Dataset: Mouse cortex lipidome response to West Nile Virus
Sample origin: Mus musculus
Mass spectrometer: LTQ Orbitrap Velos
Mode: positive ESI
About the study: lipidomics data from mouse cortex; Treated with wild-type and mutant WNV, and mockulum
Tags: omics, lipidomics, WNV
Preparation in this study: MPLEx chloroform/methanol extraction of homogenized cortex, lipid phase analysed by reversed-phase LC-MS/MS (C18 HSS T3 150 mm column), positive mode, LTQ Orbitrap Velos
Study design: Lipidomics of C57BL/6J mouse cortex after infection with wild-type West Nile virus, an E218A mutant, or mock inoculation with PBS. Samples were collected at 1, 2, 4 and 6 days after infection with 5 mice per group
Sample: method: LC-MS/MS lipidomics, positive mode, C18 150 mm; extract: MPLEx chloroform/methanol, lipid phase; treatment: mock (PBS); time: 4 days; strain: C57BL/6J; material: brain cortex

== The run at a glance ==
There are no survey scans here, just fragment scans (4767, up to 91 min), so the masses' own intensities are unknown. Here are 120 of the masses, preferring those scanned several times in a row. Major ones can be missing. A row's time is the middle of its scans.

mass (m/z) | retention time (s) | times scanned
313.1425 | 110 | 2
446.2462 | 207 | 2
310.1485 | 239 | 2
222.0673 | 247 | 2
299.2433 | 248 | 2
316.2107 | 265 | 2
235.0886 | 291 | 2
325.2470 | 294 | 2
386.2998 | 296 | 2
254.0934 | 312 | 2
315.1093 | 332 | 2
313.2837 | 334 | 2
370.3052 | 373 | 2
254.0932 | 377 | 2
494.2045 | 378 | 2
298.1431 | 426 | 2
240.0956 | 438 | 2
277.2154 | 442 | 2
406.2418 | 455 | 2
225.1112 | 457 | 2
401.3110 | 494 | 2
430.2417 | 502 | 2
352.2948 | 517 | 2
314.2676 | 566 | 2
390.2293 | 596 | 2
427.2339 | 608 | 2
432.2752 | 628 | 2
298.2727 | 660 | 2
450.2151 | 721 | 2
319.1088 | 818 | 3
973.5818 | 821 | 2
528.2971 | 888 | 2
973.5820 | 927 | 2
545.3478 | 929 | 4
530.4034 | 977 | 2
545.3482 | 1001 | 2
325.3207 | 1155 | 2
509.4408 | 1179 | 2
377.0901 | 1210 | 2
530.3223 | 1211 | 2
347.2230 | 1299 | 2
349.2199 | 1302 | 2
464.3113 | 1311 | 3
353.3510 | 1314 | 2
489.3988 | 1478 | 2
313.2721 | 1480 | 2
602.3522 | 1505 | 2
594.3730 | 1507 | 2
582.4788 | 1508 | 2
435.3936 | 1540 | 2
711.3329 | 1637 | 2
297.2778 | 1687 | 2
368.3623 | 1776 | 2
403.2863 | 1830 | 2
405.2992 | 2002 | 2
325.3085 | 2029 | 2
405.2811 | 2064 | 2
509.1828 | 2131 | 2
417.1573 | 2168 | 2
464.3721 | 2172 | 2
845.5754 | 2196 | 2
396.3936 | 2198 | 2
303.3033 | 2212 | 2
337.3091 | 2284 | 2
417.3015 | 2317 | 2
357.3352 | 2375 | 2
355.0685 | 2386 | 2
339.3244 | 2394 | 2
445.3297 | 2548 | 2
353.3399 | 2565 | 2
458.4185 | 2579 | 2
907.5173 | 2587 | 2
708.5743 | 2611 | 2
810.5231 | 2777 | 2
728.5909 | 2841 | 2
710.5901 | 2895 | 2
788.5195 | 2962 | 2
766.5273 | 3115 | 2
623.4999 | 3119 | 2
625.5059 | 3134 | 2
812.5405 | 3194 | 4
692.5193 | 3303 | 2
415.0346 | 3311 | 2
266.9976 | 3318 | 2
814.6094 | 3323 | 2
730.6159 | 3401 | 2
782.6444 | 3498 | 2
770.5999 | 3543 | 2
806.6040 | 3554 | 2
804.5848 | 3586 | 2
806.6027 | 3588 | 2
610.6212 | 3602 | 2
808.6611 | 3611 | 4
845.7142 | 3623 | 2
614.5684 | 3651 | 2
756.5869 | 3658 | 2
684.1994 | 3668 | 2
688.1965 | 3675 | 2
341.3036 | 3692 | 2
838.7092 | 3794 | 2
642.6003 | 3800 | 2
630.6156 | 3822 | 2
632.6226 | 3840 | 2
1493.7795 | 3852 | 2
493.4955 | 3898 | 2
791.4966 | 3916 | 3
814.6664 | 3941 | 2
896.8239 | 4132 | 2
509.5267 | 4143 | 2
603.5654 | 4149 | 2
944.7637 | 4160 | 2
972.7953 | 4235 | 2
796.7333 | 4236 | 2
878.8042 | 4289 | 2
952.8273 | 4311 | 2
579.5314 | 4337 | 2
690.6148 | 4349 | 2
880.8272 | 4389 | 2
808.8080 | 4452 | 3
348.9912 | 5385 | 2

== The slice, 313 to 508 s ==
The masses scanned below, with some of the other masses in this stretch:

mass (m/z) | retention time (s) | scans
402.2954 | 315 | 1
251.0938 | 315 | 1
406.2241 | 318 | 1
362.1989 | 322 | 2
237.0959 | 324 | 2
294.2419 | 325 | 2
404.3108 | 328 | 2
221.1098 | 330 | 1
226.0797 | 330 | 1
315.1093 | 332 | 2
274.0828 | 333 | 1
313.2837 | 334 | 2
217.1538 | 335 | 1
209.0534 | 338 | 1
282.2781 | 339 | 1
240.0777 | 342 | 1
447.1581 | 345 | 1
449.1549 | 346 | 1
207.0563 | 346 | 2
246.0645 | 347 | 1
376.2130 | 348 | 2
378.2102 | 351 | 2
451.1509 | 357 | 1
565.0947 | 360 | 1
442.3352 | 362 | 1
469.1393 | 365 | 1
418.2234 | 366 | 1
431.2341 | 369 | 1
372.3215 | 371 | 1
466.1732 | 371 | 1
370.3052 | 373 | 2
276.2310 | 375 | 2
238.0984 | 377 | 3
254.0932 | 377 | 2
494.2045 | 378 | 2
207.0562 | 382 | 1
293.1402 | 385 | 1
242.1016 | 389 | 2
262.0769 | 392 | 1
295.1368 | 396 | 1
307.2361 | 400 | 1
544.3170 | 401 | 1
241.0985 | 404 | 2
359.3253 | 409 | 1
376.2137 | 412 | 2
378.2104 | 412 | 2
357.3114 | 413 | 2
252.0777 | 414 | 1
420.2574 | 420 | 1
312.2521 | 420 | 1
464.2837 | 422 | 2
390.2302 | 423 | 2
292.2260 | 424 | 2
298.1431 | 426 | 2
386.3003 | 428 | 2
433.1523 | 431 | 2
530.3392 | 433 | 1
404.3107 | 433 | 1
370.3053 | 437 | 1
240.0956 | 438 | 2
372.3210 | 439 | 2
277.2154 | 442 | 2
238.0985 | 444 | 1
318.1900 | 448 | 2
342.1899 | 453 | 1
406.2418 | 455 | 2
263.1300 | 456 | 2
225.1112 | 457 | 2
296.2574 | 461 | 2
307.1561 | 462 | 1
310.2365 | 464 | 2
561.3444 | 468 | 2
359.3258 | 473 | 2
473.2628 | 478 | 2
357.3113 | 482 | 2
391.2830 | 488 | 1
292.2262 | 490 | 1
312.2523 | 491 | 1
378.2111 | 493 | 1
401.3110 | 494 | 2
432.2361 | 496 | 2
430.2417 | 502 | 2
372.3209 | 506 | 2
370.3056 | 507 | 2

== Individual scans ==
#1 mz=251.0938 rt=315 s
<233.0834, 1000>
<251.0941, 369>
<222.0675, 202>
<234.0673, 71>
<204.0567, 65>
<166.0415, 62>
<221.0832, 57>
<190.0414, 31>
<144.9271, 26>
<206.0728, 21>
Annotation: Likely formula C13H15ClN2O ([M+H]+, ion C13H16ClN2O+). Estimated probability 0.81.
Fragment ions:
  m/z 166.0415 C9H9ClN+ (loss of C4H7NO)
  m/z 204.0567 C12H11ClN+ (loss of CH5NO)
  m/z 221.0832 C12H14ClN2+ (loss of CH2O)
  m/z 222.0675 C12H13ClNO+ (loss of CH3N)
  m/z 233.0834 C13H14ClN2+ (loss of H2O)
  m/z 234.0673 C13H13ClNO+ (loss of NH3)
  m/z 251.0941 C13H16ClN2O+ (precursor)

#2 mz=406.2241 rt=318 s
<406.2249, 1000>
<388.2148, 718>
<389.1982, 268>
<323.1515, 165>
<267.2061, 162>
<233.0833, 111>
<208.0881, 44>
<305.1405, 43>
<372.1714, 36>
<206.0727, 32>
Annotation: Likely formula C22H32ClN3O2 ([M+H]+, ion C22H33ClN3O2+). Estimated probability 0.83.
Fragment ions:
  m/z 206.0727 C12H13ClN+
  m/z 208.0881 C12H15ClN+ (loss of C10H18N2O2)
  m/z 233.0833 C13H14ClN2+ (loss of C9H19NO2)
  m/z 267.2061 C15H27N2O2+ (loss of C7H6ClN)
  m/z 305.1405 C17H22ClN2O+ (loss of C5H11NO)
  m/z 323.1515 C17H24ClN2O2+ (loss of C5H9N)
  m/z 388.2148 C22H31ClN3O+ (loss of H2O)
  m/z 389.1982 C22H30ClN2O2+ (loss of NH3)
  m/z 406.2249 C22H33ClN3O2+ (precursor)

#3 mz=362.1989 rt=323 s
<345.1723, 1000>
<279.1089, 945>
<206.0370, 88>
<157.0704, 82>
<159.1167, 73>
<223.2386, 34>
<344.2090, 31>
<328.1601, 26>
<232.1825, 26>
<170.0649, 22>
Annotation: Mass differences fit NH3 to 345.1723. By mass alone: 159.1167 C12H15+.

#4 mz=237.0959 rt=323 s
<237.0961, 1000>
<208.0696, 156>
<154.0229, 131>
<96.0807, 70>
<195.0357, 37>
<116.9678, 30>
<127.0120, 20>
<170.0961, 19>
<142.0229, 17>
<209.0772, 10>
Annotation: No annotation.

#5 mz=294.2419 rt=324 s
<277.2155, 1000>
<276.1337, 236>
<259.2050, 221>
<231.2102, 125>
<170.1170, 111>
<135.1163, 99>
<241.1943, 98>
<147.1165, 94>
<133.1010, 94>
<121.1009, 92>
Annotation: Ion formula C18H32NO2+; adduct and structure open. Estimated probability 0.98.
Fragment ions:
  m/z 121.1009 C9H13+ (loss of C9H19NO2)
  m/z 133.1010 C10H13+ (loss of C8H19NO2)
  m/z 135.1163 C10H15+ (loss of C8H17NO2)
  m/z 147.1165 C11H15+ (loss of C7H17NO2)
  m/z 170.1170 C9H16NO2+ (loss of C9H16)
  m/z 231.2102 C17H27+ (loss of CH5NO2)
  m/z 241.1943 C18H25+ (loss of 2 H2O + NH3)
  m/z 259.2050 C18H27O+ (loss of H2O + NH3)
  m/z 277.2155 C18H29O2+ (loss of NH3)

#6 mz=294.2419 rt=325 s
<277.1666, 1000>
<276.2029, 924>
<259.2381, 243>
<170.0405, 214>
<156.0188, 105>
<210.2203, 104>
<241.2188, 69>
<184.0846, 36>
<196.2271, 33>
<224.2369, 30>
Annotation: Ion formula C18H32NO2+; adduct and structure open. This scan alone may not settle the call. Much of the strong signal is not assigned to this ion.

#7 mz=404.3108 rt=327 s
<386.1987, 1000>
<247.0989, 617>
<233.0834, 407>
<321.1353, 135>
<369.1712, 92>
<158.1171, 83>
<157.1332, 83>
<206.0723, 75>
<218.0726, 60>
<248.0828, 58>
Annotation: By mass alone: 158.1171 C8H16NO2+, 157.1332 C8H17N2O+.

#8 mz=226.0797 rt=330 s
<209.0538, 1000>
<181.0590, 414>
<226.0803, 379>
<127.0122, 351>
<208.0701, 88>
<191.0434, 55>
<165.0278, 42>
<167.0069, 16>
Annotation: Mass differences fit NH3 to 209.0538, CH3NO to 181.0590.

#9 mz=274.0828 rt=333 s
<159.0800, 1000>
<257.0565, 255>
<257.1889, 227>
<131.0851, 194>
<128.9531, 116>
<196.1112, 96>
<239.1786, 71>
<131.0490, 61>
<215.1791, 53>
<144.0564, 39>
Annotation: Candidate ion formulas, none certain: C11H17NO5P+, score 0.77; C12H17ClNO4+, score 0.09; C16H13NNaO2+, score 0.08. Assuming C11H17NO5P+: fragments: 257.0565 C11H14O5P+, 131.0851 C10H11+, 131.0490 C9H7O+. Mass differences fit NH3 to 257.0565.

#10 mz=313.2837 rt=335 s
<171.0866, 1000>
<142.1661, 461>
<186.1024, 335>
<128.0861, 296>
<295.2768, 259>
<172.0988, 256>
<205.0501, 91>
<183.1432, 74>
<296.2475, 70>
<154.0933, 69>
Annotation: Best ion formula, uncertain: C18H37N2O2+. Much of the strong signal is not assigned to this ion.

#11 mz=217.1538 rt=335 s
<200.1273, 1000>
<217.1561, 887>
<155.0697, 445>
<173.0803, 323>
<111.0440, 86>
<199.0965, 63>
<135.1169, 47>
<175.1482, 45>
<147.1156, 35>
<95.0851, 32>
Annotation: Mass differences fit NH3 to 200.1273.

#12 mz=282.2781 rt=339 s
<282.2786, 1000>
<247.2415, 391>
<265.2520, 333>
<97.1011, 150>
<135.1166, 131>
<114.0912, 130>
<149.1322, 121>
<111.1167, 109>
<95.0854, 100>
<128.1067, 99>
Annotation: Tentatively the lipid FA 18:1 amide (C18H35NO, [M+H]+). Estimated probability 0.50.
Fragment ions:
  m/z 95.0854 C7H11+ (loss of C11H25NO)
  m/z 97.1011 C7H13+ (loss of C11H23NO)
  m/z 111.1167 C8H15+ (loss of C10H21NO)
  m/z 114.0912 C6H12NO+ (loss of C12H24)
  m/z 128.1067 C7H14NO+ (loss of C11H22)
  m/z 135.1166 C10H15+
  m/z 149.1322 C11H17+
  m/z 247.2415 C18H31+ (loss of H2O + NH3)
  m/z 265.2520 C18H33O+ (loss of NH3)
  m/z 282.2786 C18H36NO+ (precursor)

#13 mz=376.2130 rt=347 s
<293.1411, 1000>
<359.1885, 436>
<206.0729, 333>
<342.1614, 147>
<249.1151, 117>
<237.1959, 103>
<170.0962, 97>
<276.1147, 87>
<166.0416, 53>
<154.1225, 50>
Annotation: Likely formula C21H30ClN3O ([M+H]+, ion C21H31ClN3O+). Estimated probability 0.78.
Fragment ions:
  m/z 154.1225 C9H16NO+
  m/z 166.0416 C9H9ClN+
  m/z 170.0962 C12H12N+
  m/z 206.0729 C12H13ClN+ (loss of C9H18N2O)
  m/z 237.1959 C14H25N2O+ (loss of C7H6ClN)
  m/z 249.1151 C14H18ClN2+ (loss of C7H13NO)
  m/z 276.1147 C16H19ClNO+ (loss of C5H12N2)
  m/z 293.1411 C16H22ClN2O+ (loss of C5H9N)
  m/z 359.1885 C21H28ClN2O+ (loss of NH3)

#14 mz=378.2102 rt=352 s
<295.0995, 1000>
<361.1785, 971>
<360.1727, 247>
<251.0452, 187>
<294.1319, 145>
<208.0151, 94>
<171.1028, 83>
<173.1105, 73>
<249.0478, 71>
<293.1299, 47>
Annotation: Best ion formula, uncertain: C21H31ClN3O+. The selected precursor is its M+2 isotope peak.

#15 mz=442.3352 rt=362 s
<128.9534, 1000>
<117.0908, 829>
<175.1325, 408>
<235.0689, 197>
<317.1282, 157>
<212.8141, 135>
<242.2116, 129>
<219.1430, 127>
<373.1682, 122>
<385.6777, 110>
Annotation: Best ion formula, uncertain: C21H48NO8+.

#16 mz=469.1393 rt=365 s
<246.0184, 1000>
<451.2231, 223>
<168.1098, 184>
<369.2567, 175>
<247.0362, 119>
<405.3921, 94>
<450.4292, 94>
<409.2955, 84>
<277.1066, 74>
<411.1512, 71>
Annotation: Best ion formula, uncertain: C24H28Cl2N2NaO2+. This ion alone may not settle the call.

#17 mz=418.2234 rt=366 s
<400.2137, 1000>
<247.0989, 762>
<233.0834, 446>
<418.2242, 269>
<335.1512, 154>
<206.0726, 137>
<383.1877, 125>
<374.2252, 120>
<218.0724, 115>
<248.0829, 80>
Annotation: Likely formula C23H32ClN3O2 ([M+H]+, ion C23H33ClN3O2+). Estimated probability 0.73.
Fragment ions:
  m/z 206.0726 C12H13ClN+
  m/z 218.0724 C13H13ClN+
  m/z 233.0834 C13H14ClN2+ (loss of C10H19NO2)
  m/z 247.0989 C14H16ClN2+ (loss of C9H17NO2)
  m/z 248.0829 C14H15ClNO+ (loss of C9H18N2O)
  m/z 335.1512 C18H24ClN2O2+ (loss of C5H9N)
  m/z 383.1877 C23H28ClN2O+ (loss of H2O + NH3)
  m/z 400.2137 C23H31ClN3O+ (loss of H2O)
  m/z 418.2242 C23H33ClN3O2+ (precursor)

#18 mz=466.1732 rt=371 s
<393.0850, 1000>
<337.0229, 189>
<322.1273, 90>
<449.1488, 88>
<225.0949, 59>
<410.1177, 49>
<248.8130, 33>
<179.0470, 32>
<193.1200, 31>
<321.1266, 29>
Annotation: No confident match or formula.

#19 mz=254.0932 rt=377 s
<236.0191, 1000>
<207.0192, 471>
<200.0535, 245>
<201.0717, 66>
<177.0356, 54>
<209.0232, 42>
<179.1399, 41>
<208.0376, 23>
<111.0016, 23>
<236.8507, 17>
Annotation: Ion formula C13H17ClNO2+; adduct and structure open. This scan alone may not settle the call. Much of the strong signal is not assigned to this ion.

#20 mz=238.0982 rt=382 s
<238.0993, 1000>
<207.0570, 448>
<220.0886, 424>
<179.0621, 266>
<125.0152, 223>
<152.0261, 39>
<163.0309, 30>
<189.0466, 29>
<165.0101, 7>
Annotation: [M+H]+, C13H16ClNO, CNC1(c2ccccc2Cl)CCCCC1=O, Ketamine [level 2]. Belongs to Benzenoids > Benzene and substituted derivatives.
Fragment ions:
  m/z 125.0152 C7H6Cl+ chlorobenzyl
  m/z 152.0261 C8H7ClN+ (loss of C5H10O)
  m/z 163.0309 C10H8Cl+ (loss of C3H9NO)
  m/z 179.0621 C11H12Cl+ (loss of C2H5NO)
  m/z 189.0466 C12H10Cl+
  m/z 207.0570 C12H12ClO+ (loss of CH5N)
  m/z 220.0886 C13H15ClN+ (loss of H2O)
  m/z 238.0993 C13H17ClNO+ (precursor)

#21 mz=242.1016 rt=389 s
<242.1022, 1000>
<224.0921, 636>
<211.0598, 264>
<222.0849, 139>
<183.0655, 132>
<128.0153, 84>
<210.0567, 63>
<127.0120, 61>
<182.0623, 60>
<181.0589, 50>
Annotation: Best ion formula, uncertain: C11H16NO5+. This scan alone may not settle the call. Estimated probability 0.79.
Fragment ions:
  m/z 183.0655 C9H11O4+ (loss of C2H5NO)
  m/z 211.0598 C10H11O5+ (loss of CH5N)
  m/z 224.0921 C11H14NO4+ (loss of H2O)
  m/z 242.1022 C11H16NO5+ (precursor)

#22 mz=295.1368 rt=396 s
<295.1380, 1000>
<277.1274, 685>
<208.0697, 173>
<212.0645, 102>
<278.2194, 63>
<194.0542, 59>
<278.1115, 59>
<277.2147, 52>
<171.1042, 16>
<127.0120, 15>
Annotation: Candidate ion formulas, none certain: C11H20N4NaO4+, score 0.29. Mass differences fit H2O to 277.1274.

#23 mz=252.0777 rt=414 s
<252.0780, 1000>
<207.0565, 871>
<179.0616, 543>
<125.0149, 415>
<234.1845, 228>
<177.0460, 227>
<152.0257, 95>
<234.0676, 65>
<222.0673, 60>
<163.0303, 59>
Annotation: Likely formula C13H14ClNO2 ([M+H]+, ion C13H15ClNO2+). Estimated probability 0.81.
Fragment ions:
  m/z 125.0149 C7H6Cl+ (loss of C6H9NO2)
  m/z 152.0257 C8H7ClN+ (loss of C5H8O2)
  m/z 163.0303 C10H8Cl+ (loss of C3H7NO2)
  m/z 177.0460 C11H10Cl+ (loss of C2H5NO2)
  m/z 179.0616 C11H12Cl+ (loss of C2H3NO2)
  m/z 207.0565 C12H12ClO+ (loss of CH3NO)
  m/z 222.0673 C12H13ClNO+ (loss of CH2O)
  m/z 234.0676 C13H13ClNO+ (loss of H2O)
  m/z 252.0780 C13H15ClNO2+ (precursor)
Chance of each structure for C13H14ClNO2 [M+H]+:
  N-[(1S)-1-(2-chlorophenyl)-2-oxocyclohexyl]formamide, O=CNC1(c2ccccc2Cl)CCCCC1=O (in silico): 0.20
  none of these: 0.80

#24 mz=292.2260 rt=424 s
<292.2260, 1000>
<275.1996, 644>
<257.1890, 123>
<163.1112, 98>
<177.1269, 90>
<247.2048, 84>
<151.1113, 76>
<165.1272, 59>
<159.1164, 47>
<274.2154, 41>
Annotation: Ion formula C18H30NO2+; adduct and structure open. Estimated probability 1.00.
Fragment ions:
  m/z 151.1113 C10H15O+ (loss of C8H15NO)
  m/z 159.1164 C12H15+ (loss of C6H15NO2)
  m/z 163.1112 C11H15O+ (loss of C7H15NO)
  m/z 165.1272 C11H17O+ (loss of C7H13NO)
  m/z 177.1269 C12H17O+ (loss of C6H13NO)
  m/z 247.2048 C17H27O+ (loss of CH3NO)
  m/z 257.1890 C18H25O+ (loss of H2O + NH3)
  m/z 274.2154 C18H28NO+ (loss of H2O)
  m/z 275.1996 C18H27O2+ (loss of NH3)
  m/z 292.2260 C18H30NO2+ (precursor)

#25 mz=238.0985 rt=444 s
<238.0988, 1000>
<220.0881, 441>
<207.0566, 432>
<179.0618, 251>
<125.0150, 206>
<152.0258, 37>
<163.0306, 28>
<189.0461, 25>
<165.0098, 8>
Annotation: Putatively Ketamine (C13H16ClNO, [M+H]+): CNC1(c2ccccc2Cl)CCCCC1=O Stereochemistry is not determined. Compound class: Benzenoids > Benzene and substituted derivatives.
Fragment ions:
  m/z 125.0150 C7H6Cl+ chlorobenzyl
  m/z 152.0258 C8H7ClN+ (loss of C5H10O)
  m/z 163.0306 C10H8Cl+ (loss of C3H9NO)
  m/z 179.0618 C11H12Cl+ (loss of C2H5NO)
  m/z 189.0461 C12H10Cl+
  m/z 207.0566 C12H12ClO+ (loss of CH5N)
  m/z 220.0881 C13H15ClN+ (loss of H2O)
  m/z 238.0988 C13H17ClNO+ (precursor)

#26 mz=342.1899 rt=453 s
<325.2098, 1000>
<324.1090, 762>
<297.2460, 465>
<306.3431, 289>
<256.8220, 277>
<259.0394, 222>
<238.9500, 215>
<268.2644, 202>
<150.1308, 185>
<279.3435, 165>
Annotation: Unassigned.

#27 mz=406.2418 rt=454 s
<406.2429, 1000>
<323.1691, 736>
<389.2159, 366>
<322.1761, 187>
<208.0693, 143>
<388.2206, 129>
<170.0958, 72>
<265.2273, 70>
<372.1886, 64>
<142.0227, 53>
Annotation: Mass differences fit NH3 to 389.2159. By mass alone: 170.0958 C12H12N+.

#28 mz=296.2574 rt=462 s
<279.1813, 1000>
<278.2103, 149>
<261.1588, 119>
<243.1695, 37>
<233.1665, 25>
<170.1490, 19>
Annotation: Best ion formula, uncertain: C18H34NO2+. This ion alone may not settle the call. Much of the strong signal is not assigned to this ion.

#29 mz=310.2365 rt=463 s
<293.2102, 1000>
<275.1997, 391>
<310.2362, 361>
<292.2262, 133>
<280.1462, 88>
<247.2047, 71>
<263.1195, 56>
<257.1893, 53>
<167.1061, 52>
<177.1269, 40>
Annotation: Ion formula C18H32NO3+; adduct and structure open. Estimated probability 0.99.
Fragment ions:
  m/z 167.1061 C10H15O2+ (loss of C8H17NO)
  m/z 247.2047 C17H27O+ (loss of CH5NO2)
  m/z 257.1893 C18H25O+ (loss of 2 H2O + NH3)
  m/z 275.1997 C18H27O2+ (loss of H2O + NH3)
  m/z 292.2262 C18H30NO2+ (loss of H2O)
  m/z 293.2102 C18H29O3+ (loss of NH3)
  m/z 310.2362 C18H32NO3+ (precursor)

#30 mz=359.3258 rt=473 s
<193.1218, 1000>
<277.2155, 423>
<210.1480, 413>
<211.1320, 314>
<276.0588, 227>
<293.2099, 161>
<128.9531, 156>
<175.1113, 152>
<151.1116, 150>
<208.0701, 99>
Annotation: By mass alone: 151.1116 C10H15O+.

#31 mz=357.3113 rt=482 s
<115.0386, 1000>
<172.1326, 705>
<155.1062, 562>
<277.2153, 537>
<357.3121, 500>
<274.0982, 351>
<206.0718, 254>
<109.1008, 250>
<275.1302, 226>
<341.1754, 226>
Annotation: Candidate ion formulas, none certain: C20H41N2O3+, score 0.09. By mass alone: 155.1062 C9H15O2+, 115.0386 C5H7O3+, 109.1008 C8H13+.

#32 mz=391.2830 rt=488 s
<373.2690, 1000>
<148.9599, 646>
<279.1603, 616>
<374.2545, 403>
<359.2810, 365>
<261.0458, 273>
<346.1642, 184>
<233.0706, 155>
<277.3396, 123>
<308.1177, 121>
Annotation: Best ion formula, uncertain: C24H39O4+.

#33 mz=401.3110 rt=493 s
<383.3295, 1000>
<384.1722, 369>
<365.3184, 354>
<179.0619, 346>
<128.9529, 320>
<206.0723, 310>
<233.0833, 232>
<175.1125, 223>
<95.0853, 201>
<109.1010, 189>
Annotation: By mass alone: 109.1010 C8H13+, 95.0853 C7H11+.

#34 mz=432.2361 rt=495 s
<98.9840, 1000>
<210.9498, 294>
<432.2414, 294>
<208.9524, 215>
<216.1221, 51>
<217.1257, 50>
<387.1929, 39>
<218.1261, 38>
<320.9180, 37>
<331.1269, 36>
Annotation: Best ion formula, uncertain: C24H34NO6+. This scan alone may not settle the call. Much of the strong signal is not assigned to this ion.

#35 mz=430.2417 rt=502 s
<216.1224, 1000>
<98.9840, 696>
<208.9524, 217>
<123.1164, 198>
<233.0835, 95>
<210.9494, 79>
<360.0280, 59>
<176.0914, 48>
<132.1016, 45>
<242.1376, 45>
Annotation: Tentatively COC(=O)CCC(=O)OCCN1C(C)(C)CC(OC(=O)CCC(=O)OC)CC1(C)C (C21H35NO8, [M+H]+). Estimated probability 0.64. Likely class: Carboxylic acids and derivatives.
Fragment ions:
  m/z 123.1164 C9H15+
  m/z 132.1016 C6H14NO2+
  m/z 176.0914 C7H14NO4+
  m/z 216.1224 C10H18NO4+
  m/z 242.1376 C12H20NO4+ (loss of C9H16O4)
Chance of each structure for C21H35NO8 [M+H]+:
  COC(=O)CCC(=O)OCCN1C(C)(C)CC(OC(=O)CCC(=O)OC)CC1(C)C: 0.64
  CC1(C)CC(OC(=O)CCCC(=O)O)CC(C)(C)N1CCOC(=O)CCCC(=O)O (in silico): 0.03
  none of these: 0.33

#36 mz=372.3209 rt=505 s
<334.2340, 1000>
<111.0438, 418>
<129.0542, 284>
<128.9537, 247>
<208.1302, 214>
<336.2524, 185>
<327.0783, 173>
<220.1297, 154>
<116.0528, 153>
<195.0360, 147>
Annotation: By mass alone: 111.0438 C6H7O2+.

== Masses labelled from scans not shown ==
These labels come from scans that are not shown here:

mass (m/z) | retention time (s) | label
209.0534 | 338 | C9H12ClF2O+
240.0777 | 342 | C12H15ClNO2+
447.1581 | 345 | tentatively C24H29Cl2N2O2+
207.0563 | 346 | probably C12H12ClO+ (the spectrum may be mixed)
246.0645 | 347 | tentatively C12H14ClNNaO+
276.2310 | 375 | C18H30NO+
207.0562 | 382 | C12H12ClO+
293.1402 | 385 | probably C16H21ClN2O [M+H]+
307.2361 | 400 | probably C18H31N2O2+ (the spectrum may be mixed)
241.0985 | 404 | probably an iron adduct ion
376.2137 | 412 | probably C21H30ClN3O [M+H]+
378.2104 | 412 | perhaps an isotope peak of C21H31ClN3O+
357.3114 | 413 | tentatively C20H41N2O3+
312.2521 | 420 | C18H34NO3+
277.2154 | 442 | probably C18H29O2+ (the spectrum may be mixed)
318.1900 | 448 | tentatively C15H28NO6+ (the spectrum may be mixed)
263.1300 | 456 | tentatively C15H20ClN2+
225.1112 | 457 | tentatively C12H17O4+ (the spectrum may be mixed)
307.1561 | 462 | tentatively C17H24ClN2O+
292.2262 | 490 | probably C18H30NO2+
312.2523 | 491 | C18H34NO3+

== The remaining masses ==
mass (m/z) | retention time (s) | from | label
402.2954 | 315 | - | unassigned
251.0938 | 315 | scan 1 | probably C13H15ClN2O [M+H]+
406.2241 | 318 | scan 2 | probably C22H32ClN3O2 [M+H]+
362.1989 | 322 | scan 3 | unassigned
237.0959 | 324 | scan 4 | unassigned
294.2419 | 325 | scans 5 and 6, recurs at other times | C18H32NO2+ (perhaps background, or a peak's tail)
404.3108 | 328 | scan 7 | unassigned
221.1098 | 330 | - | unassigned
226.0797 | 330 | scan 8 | unassigned
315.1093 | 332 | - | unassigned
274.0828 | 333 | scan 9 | unassigned
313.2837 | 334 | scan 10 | tentatively C18H37N2O2+ (the spectrum may be mixed)
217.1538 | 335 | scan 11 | unassigned
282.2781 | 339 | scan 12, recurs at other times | tentatively FA 18:1 amide, C18H35NO [M+H]+, usually a lab contaminant (perhaps background, or a peak's tail)
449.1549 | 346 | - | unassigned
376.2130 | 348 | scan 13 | probably C21H30ClN3O [M+H]+
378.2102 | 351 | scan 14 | perhaps an isotope peak of C21H31ClN3O+
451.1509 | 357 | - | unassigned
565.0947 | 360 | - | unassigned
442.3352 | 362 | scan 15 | tentatively C21H48NO8+
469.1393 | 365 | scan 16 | tentatively C24H28Cl2N2NaO2+
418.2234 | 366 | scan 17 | probably C23H32ClN3O2 [M+H]+
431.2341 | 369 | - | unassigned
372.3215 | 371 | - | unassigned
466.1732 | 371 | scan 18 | unassigned
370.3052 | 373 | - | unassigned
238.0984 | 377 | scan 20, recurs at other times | putatively Ketamine, C13H16ClNO [M+H]+ (perhaps background, or a peak's tail)
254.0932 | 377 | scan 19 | probably C13H17ClNO2+ (the spectrum may be mixed)
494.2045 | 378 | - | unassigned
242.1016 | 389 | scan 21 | tentatively C11H16NO5+
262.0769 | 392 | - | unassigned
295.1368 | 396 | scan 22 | unassigned
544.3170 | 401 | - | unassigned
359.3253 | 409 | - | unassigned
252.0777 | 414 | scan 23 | probably C13H14ClNO2 [M+H]+
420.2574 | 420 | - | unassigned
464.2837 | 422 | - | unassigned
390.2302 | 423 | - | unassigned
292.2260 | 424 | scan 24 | C18H30NO2+
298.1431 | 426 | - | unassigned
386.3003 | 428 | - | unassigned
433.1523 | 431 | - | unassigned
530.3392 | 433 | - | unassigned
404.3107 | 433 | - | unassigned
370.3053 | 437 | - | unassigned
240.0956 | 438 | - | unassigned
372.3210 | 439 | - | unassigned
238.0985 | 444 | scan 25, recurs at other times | putatively Ketamine, C13H16ClNO [M+H]+ (perhaps background, or a peak's tail)
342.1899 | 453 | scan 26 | unassigned
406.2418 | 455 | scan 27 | unassigned
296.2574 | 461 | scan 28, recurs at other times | tentatively C18H34NO2+ (the spectrum may be mixed) (perhaps background, or a peak's tail)
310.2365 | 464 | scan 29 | C18H32NO3+
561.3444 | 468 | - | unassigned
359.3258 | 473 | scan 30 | unassigned
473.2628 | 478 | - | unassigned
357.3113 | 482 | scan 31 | unassigned
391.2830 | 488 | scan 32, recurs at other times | tentatively C24H39O4+ (perhaps background, or a peak's tail)
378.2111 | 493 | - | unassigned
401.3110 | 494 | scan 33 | unassigned
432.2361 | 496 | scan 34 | tentatively C24H34NO6+ (the spectrum may be mixed)
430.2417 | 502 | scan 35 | tentatively COC(=O)CCC(=O)OCCN1C(C)(C)CC(OC(=O)CCC(=O)OC)CC1(C)C, C21H35NO8 [M+H]+, usually a lab contaminant
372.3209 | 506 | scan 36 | unassigned
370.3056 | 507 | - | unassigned